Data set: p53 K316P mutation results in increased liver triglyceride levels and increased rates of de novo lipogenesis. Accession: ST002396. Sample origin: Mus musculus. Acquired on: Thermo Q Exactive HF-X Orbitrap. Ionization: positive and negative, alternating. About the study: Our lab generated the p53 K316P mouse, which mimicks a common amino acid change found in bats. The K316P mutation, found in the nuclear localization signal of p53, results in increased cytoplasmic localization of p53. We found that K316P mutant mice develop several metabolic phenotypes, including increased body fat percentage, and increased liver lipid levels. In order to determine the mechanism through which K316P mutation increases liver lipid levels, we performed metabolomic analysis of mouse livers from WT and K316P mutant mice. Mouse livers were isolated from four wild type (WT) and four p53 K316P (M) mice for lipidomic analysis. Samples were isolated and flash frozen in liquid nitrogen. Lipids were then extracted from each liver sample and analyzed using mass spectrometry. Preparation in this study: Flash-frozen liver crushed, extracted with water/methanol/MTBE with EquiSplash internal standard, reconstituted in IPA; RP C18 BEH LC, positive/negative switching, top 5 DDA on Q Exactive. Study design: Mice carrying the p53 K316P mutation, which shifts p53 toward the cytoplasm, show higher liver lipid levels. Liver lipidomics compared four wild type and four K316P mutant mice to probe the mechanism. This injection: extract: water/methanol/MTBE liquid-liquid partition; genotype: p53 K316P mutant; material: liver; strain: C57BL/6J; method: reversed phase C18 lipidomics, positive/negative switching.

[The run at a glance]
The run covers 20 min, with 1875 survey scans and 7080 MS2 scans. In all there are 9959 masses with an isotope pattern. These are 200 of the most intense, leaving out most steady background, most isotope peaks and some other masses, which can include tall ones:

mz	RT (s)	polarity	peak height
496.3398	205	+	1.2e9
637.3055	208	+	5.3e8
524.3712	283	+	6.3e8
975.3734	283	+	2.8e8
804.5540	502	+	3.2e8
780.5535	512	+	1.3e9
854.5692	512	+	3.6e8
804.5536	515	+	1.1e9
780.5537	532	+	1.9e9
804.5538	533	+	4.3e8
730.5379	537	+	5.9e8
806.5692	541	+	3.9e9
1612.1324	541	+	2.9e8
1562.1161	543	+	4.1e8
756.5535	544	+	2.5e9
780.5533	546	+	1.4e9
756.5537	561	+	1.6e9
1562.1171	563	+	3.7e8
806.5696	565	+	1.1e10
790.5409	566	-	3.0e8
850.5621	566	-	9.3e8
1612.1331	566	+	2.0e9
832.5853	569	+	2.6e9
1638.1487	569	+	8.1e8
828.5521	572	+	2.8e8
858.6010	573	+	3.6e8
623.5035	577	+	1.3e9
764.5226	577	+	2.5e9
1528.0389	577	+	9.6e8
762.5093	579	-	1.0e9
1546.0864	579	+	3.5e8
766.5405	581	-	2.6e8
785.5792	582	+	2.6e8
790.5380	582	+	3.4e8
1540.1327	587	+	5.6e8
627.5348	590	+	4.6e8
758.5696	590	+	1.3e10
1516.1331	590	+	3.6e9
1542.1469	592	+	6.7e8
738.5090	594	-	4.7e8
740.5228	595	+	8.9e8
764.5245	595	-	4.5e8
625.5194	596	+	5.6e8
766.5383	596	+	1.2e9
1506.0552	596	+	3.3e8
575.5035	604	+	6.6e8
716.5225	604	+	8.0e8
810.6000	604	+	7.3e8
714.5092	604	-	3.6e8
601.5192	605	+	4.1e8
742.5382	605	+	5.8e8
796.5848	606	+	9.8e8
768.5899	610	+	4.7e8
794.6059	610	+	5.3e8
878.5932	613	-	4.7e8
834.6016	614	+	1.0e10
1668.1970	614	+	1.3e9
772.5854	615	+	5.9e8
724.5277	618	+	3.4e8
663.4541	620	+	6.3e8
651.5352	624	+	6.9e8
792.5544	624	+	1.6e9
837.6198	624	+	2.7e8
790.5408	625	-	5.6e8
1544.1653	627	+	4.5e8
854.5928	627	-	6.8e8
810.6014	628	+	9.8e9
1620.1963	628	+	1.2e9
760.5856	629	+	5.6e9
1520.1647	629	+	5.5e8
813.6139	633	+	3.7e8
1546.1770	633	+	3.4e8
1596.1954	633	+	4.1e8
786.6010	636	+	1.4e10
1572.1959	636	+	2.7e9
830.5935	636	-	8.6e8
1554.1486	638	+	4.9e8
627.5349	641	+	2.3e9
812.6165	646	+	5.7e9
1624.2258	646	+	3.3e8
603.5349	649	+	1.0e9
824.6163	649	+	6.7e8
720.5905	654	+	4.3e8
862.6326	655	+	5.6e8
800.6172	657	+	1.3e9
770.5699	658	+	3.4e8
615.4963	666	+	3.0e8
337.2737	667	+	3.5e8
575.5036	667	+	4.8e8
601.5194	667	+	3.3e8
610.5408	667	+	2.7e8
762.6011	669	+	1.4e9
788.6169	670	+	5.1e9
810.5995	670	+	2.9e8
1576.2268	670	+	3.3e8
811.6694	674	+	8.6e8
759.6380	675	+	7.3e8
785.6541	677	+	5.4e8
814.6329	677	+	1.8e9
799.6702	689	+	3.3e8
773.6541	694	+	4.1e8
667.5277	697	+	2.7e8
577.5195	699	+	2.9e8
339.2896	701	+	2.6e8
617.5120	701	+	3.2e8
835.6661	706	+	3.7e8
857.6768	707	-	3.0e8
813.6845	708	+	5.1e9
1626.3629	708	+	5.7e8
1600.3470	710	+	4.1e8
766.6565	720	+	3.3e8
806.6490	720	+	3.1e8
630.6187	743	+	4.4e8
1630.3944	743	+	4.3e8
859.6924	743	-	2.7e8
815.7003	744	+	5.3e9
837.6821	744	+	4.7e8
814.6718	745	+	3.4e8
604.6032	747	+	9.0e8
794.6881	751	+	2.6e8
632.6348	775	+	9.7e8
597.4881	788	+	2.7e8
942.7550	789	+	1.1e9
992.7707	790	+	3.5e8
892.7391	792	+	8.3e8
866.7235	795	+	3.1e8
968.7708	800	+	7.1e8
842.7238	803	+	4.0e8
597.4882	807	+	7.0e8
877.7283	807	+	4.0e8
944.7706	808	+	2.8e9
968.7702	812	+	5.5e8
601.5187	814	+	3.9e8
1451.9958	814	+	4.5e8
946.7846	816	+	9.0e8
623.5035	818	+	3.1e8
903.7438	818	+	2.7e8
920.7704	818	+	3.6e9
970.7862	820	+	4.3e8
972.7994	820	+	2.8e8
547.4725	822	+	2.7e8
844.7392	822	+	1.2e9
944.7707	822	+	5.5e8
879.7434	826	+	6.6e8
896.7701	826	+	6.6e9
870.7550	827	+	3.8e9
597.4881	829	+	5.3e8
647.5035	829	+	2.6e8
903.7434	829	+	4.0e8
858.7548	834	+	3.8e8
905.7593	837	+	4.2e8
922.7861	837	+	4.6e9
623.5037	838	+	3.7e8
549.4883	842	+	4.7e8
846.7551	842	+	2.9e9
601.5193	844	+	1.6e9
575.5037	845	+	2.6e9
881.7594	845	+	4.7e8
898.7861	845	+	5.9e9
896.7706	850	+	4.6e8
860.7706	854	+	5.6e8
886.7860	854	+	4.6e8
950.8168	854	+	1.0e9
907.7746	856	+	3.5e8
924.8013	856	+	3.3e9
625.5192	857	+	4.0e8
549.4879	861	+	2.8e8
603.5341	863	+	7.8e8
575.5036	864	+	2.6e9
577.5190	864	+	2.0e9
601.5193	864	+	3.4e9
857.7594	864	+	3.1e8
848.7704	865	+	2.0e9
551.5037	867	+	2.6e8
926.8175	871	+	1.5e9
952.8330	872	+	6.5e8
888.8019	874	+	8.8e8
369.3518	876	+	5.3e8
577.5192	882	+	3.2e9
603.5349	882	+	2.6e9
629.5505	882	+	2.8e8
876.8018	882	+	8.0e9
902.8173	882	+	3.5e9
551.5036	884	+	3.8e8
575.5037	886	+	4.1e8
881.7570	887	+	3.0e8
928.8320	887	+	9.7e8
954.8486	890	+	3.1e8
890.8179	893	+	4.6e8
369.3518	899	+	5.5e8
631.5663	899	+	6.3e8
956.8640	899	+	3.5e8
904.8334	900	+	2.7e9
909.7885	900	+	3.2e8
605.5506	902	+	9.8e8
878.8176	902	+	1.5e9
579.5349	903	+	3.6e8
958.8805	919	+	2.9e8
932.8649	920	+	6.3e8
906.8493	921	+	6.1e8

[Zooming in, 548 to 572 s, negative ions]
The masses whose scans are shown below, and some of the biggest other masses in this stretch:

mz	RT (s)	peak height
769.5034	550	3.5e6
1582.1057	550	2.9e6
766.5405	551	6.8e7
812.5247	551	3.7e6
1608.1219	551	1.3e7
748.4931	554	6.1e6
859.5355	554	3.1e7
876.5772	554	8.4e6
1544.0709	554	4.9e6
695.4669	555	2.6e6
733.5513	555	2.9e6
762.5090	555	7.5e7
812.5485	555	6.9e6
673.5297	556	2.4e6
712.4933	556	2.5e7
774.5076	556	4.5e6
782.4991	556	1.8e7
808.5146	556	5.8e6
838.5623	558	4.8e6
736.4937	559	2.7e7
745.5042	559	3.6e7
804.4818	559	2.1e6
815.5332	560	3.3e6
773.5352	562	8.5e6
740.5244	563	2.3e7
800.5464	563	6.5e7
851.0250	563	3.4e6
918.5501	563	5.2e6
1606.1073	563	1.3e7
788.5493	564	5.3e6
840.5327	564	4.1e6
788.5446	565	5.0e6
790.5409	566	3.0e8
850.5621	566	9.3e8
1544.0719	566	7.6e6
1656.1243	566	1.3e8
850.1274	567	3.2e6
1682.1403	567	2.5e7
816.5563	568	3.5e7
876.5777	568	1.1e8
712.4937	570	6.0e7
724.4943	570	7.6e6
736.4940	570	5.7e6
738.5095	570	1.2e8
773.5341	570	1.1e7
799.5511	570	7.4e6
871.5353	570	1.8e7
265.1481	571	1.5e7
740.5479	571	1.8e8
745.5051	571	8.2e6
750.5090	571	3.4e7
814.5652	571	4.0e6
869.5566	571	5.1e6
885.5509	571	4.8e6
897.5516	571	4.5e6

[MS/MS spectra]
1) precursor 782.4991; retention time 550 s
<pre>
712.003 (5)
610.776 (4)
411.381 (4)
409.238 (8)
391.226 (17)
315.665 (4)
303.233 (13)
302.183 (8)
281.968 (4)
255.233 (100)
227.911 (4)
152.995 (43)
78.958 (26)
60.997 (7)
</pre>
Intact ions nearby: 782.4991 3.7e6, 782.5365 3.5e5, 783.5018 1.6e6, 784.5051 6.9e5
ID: Composition C42H73NO10P-; not identified further. This ion alone may not settle the call.
Peak assignments:
  255.233 = C16H31O2-
  303.233 = C20H31O2-
  391.226 = C19H36O6P-

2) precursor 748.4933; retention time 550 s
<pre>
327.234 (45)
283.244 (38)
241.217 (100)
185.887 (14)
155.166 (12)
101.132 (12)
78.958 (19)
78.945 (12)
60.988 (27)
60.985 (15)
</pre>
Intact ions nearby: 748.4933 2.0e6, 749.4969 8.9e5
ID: Likely formula C42H72NO8P ([M-H]-, ion C42H71NO8P-).
Peak assignments:
  241.217 = C15H29O2-
  283.244 = C21H31-
  327.234 = C22H31O2-

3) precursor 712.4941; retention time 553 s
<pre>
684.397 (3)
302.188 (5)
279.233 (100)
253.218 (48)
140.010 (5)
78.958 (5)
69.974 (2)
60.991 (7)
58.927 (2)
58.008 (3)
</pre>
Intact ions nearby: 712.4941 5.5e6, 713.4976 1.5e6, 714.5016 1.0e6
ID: Likely formula C39H72NO8P ([M-H]-, ion C39H71NO8P-).
Peak assignments:
  253.218 = C16H29O2-
  279.233 = C18H31O2-

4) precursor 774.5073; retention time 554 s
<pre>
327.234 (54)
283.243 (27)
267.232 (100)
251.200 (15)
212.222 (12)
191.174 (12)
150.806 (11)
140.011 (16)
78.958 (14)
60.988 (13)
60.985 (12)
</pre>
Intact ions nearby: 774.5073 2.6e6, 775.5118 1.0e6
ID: Best ion formula, uncertain: C42H74NNaO8P-.
Peak assignments:
  251.200 = C14H28NaO2-
  267.232 = C15H32NaO2-
  327.234 = C22H31O2-

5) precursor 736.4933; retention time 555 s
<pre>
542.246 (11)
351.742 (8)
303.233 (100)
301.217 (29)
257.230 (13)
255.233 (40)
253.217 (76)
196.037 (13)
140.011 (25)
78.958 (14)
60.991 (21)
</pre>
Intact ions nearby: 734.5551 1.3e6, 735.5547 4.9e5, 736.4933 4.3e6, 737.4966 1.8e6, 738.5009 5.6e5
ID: Appears at about the same time as scan 1, and together they fit one molecule, C41H72NO8P, as [M+HCOO]- there and [M-H]- here. Fragments are those of a phosphatidylethanolamine. Mass fits PE 36:5, C41H72NO8P, as [M-H]-.
Peak assignments:
  253.217 = C16H29O2-
  255.233 = C16H31O2-
  257.230 = C19H29-
  301.217 = C20H29O2-
  303.233 = C20H31O2-

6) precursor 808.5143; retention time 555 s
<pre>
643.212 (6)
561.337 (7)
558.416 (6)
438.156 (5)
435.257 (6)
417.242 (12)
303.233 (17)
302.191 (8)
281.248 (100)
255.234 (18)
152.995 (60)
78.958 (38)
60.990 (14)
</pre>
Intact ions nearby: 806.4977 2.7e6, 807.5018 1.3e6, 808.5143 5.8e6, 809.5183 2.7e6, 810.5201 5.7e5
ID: Composition C44H75NO10P-; not identified further.
Peak assignments:
  255.234 = C16H31O2-
  281.248 = C18H33O2-
  302.191 = C15H29NO3P-
  303.233 = C20H31O2-
  417.242 = C21H38O6P-
  435.257 = C28H35O4-
  561.337 = C32H50O6P-

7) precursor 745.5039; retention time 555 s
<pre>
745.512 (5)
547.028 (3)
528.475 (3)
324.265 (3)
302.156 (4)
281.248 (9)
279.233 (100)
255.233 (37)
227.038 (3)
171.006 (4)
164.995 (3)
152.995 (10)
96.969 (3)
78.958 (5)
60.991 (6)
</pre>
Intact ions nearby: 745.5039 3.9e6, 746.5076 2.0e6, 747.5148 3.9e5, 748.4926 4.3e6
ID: Fragments are those of a phosphatidylglycerol (or its isomer BMP). Mass fits PG 16:0_18:2, C40H75O10P, as [M-H]-. Chain lengths come from the fragments; sn-positions and double-bond positions are open.
Peak assignments:
  281.248 = C18H33O2-
  745.512 = precursor

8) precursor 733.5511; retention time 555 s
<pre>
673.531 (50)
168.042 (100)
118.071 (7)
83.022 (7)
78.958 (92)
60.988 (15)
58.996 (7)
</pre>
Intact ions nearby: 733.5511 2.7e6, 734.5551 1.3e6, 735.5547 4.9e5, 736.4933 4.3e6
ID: Fragments are those of a sphingomyelin. Mass fits SM 33:1;O2, C38H77N2O6P, as [M+HCOO]-. Only the total of carbons and double bonds is known.
Peak assignments:
  168.042 = C8H8O4-•
  673.531 = C37H74N2O6P- (loss of C2H4O2)

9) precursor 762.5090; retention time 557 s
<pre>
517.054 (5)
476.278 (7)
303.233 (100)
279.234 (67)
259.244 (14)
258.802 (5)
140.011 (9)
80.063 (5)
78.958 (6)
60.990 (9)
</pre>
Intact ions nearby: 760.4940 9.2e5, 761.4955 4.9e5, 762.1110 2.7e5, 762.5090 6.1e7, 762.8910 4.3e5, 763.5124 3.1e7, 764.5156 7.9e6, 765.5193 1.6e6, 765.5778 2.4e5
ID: The fragments point to phosphatidylethanolamine: PE 18:2_20:4, C43H74NO8P, [M-H]-.
Peak assignments:
  259.244 = C19H31-
  279.234 = C18H31O2-
  303.233 = C20H31O2-
  476.278 = C23H43NO7P-

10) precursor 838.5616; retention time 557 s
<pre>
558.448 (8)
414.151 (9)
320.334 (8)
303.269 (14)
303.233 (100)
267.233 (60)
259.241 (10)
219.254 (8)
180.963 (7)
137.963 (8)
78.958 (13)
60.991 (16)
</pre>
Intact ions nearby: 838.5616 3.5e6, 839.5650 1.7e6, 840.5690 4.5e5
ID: Composition C46H81NO10P-; not identified further.
Peak assignments:
  267.233 = C17H31O2-
  303.233 = C20H31O2-
  320.334 = C22H42N-

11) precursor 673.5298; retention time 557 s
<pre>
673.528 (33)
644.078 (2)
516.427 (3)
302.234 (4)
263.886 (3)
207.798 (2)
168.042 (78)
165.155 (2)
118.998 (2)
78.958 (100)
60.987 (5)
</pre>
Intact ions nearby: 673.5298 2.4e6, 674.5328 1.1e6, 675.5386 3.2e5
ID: Comes out with scan 8, whose fragments include this mass, so it may be a piece formed before the scan. From this scan alone: Best ion formula, uncertain: C37H74N2O6P-.

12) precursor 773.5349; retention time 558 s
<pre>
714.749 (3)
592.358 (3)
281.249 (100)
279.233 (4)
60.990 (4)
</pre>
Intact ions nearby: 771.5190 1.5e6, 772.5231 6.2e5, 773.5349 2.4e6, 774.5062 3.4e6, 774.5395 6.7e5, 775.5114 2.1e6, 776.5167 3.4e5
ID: Best ion formula, uncertain: C42H78O10P-.
Peak assignments:
  281.249 = C18H33O2-

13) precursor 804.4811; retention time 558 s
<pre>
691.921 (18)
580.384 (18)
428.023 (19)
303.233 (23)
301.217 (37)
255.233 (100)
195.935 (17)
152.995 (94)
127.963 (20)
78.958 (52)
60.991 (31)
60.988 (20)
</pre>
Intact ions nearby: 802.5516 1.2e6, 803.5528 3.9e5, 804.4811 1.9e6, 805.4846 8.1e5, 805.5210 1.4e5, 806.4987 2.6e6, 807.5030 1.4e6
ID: Elutes with scan 5, and together they fit one molecule, C41H72NO8P, as [M-H]- there and [M-H+HCOONa]- here. Lipid PE 36:5 (C41H72NO8P, [M-H+HCOONa]-); chains and positions are not fixed. This ion alone may not settle the call.
Peak assignments:
  152.995 = CH7NaO5P-
  255.233 = C16H31O2-
  303.233 = C20H31O2-

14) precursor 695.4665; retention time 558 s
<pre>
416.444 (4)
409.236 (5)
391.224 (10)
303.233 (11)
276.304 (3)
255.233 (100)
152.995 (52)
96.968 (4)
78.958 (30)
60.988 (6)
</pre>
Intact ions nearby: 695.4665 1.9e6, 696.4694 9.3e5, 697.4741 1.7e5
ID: Fragments are those of a phosphatidic acid. Mass fits PA 16:0_20:4, C39H69O8P, as [M-H]-.
Peak assignments:
  255.233 = C16H31O2-
  303.233 = C20H31O2-
  409.236 = C19H38O7P-

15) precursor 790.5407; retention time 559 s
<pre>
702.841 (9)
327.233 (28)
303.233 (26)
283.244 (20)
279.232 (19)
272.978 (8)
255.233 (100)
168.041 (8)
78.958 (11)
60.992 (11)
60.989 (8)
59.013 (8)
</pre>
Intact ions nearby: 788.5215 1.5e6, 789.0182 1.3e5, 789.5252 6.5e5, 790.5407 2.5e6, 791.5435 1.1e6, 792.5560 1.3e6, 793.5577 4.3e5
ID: Composition C45H77NO8P-; not identified further. This ion alone may not settle the call.
Peak assignments:
  255.233 = C16H31O2-
  283.244 = C21H31-
  303.233 = C20H31O2-

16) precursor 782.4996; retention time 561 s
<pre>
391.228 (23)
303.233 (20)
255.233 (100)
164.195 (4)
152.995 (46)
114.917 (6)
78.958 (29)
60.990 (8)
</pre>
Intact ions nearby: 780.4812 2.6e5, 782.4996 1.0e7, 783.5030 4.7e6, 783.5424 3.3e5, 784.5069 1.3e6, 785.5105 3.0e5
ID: Composition C42H73NO10P-; not identified further. This ion alone may not settle the call.
Peak assignments:
  255.233 = C16H31O2-

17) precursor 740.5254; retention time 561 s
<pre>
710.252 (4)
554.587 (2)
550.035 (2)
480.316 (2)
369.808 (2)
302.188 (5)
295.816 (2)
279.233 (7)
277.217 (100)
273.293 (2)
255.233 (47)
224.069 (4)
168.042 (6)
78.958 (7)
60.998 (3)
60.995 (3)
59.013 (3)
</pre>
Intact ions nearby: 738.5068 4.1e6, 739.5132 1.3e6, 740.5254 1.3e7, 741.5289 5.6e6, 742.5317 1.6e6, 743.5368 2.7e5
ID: Likely formula C41H76NO8P ([M-H]-, ion C41H75NO8P-). This scan alone may not settle the call.
Peak assignments:
  255.233 = C16H31O2-
  277.217 = C18H29O2-
  279.233 = C18H31O2-

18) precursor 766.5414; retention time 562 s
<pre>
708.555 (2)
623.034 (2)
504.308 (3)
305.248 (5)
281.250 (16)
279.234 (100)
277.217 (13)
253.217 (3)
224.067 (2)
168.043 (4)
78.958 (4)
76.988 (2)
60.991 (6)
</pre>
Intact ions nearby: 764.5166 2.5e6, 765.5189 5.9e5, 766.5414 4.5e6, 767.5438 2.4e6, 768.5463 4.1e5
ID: Likely formula C43H78NO8P ([M-H]-, ion C43H77NO8P-).
Peak assignments:
  279.234 = C18H31O2-
  281.250 = C18H33O2-
  305.248 = C20H33O2-

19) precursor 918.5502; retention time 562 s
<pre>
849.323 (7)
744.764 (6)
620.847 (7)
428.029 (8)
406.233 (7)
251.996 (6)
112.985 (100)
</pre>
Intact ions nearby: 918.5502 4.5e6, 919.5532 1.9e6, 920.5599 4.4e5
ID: Composition C48H82NNaO12P-; not identified further. This ion alone may not settle the call.

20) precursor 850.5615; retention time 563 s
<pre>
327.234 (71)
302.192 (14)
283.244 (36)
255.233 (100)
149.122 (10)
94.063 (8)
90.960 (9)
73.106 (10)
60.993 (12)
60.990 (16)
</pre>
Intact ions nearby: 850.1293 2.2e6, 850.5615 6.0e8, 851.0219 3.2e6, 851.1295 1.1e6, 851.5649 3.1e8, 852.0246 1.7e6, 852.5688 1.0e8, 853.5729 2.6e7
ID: Probably PC 38:6, C46H80NO8P, as [M+HCOO]-.
Peak assignments:
  60.993 = CHO3-
  90.960 = CO3P-
  255.233 = C16H31O2-
  283.244 = C21H31-
  302.192 = C22H24N-
  327.234 = C22H31O2-

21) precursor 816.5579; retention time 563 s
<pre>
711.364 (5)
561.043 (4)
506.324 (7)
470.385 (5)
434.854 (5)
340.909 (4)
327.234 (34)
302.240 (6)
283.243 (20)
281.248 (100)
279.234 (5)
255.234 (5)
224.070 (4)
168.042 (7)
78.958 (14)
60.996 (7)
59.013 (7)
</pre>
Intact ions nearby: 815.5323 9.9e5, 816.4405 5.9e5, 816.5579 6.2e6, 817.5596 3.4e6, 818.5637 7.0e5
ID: Likely formula C47H80NO8P ([M-H]-, ion C47H79NO8P-). Likely class: Glycerophospholipids.
Peak assignments:
  255.234 = C16H31O2-
  279.234 = C18H31O2-
  281.248 = C18H33O2-
  283.243 = C21H31-
  327.234 = C22H31O2-
  470.385 = C27H52NO5-
Structure candidates for C47H80NO8P [M-H]-, most likely first:
  CCC=CCC=CCC=CCC=CCC=CCC=CCCC(=O)OC(COC(=O)CCCCCCCC=CCCCCCCCC)COP(=O)(O)OCCN(C)C (17%)
  CCC=CCC=CCC=CCC=CCC=CCC=CCCC(=O)OCC(COP(=O)(O)OCCN(C)C)OC(=O)CCCCCCCC=CCCCCCCCC (13%)
  not listed (70%)

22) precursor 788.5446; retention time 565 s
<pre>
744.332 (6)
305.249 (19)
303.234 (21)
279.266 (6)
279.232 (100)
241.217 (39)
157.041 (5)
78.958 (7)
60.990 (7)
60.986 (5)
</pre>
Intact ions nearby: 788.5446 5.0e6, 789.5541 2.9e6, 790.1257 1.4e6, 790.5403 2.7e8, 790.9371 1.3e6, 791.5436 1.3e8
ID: Best ion formula, uncertain: C42H79NO10P-. This ion alone may not settle the call.

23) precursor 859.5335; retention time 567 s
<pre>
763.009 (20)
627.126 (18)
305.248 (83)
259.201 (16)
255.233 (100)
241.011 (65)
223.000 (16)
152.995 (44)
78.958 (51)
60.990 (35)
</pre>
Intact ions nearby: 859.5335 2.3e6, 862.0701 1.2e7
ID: Fragments are those of a phosphatidylinositol. Mass fits PI 16:0_20:3, C45H81O13P, as [M-H]-. Double-bond positions are not determined.
Peak assignments:
  255.233 = C16H31O2-

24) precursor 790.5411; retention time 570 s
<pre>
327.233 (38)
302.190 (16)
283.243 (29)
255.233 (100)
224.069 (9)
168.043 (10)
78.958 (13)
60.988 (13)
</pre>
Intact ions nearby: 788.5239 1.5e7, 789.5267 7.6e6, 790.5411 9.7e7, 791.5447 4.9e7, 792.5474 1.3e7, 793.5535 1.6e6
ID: Likely formula C45H78NO8P ([M-H]-, ion C45H77NO8P-).
Peak assignments:
  255.233 = C16H31O2-
  283.243 = C21H31-
  302.190 = C15H29NO3P-
Structure candidates for C45H78NO8P [M-H]-, most likely first:
  PE-NMe2(16:0/22:6(4Z,7Z,10Z,13Z,16Z,19Z)), CCC=CCC=CCC=CCC=CCC=CCC=CCCC(=O)OC(COC(=O)CCCCCCCCCCCCCCC)COP(=O)(O)OCCN(C)C (22%)
  PE-NMe2(22:6(4Z,7Z,10Z,13Z,16Z,19Z)/16:0), CCC=CCC=CCC=CCC=CCC=CCC=CCCC(=O)OCC(COP(=O)(O)OCCN(C)C)OC(=O)CCCCCCCCCCCCCCC (17%)
  not listed (61%)

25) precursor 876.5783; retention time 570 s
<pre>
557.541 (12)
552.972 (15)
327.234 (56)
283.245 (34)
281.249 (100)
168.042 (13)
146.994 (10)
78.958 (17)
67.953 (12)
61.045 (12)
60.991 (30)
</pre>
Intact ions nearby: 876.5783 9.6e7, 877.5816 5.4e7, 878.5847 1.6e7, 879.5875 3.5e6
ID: Likely formula C48H82NO8P ([M+HCOO]-, ion C49H83NO10P-).
Peak assignments:
  146.994 = C4H3O6-
  281.249 = C18H33O2-
  283.245 = C21H31-
  327.234 = C22H31O2-

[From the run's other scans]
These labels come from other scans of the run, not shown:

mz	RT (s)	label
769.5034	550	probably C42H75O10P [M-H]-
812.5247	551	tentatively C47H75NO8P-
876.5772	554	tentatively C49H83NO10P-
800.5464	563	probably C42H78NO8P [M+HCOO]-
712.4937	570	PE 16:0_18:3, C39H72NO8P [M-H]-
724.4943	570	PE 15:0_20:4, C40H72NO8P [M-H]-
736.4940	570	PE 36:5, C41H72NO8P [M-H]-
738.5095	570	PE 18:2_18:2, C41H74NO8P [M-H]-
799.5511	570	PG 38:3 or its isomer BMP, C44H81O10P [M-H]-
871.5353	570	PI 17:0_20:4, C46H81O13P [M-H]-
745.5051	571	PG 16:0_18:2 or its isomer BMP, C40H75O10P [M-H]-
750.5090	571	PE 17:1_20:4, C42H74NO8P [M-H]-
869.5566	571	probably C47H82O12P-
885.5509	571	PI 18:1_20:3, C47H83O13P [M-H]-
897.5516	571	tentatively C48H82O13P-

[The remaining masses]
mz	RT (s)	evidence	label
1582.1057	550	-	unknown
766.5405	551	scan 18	probably C43H78NO8P [M-H]-
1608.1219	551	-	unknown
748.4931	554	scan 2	probably C42H72NO8P [M-H]-
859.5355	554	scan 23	PI 16:0_20:3, C45H81O13P [M-H]-
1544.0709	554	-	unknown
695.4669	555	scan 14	PA 16:0_20:4, C39H69O8P [M-H]-
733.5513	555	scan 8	SM 33:1;O2, C38H77N2O6P [M+HCOO]-
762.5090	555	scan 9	PE 18:2_20:4, C43H74NO8P [M-H]-
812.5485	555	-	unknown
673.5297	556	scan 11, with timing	C37H74N2O6P-, probably an in-source fragment of the molecule that gives 733.5513 (SM 33:1;O2)
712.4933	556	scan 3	probably C39H72NO8P [M-H]-
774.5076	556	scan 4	tentatively C42H74NNaO8P-
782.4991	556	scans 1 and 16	probably C42H73NO10P-
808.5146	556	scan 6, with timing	probably [M+HCOO]- of the molecule that gives 762.5090 (PE 18:2_20:4)
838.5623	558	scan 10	C46H81NO10P-
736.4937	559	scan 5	PE 36:5, C41H72NO8P [M-H]-
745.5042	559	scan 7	PG 16:0_18:2 or its isomer BMP, C40H75O10P [M-H]-
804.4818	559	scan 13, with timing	probably [M-H+HCOONa]- of the molecule that gives 736.4937 (PE 36:5)
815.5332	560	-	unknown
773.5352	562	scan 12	tentatively C42H78O10P-
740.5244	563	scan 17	probably C41H76NO8P [M-H]-
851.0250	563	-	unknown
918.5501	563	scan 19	probably C48H82NNaO12P-
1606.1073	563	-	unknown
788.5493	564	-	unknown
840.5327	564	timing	probably [M+Cl]- of the molecule that gives 850.5621 (likely PC 38:6)
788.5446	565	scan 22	tentatively C42H79NO10P-
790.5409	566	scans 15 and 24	probably C45H78NO8P [M-H]-
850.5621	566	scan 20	likely PC 38:6, C46H80NO8P [M+HCOO]-
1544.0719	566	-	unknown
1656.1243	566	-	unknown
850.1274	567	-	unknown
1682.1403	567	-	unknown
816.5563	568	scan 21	probably C47H80NO8P [M-H]-
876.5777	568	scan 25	probably C48H82NO8P [M+HCOO]-
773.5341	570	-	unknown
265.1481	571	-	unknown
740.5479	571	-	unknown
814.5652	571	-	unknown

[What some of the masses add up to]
- At 555 s, 2 masses probably come from one molecule, PE 18:2_20:4 (C43H74NO8P): 762.5090 [M-H]- and 808.5146 [M+HCOO]-.
- At 555 s, 2 masses probably come from one molecule, SM 33:1;O2 (C38H77N2O6P): 733.5513 [M+HCOO]- and 673.5297 fragment.
- At 559 s, 2 masses probably come from one molecule, PE 36:5 (C41H72NO8P): 736.4937 [M-H]- and 804.4818 [M-H+HCOONa]-.
- At 566 s, 2 masses probably come from one molecule, likely PC 38:6 (C46H80NO8P): 850.5621 [M+HCOO]- and 840.5327 [M+Cl]-.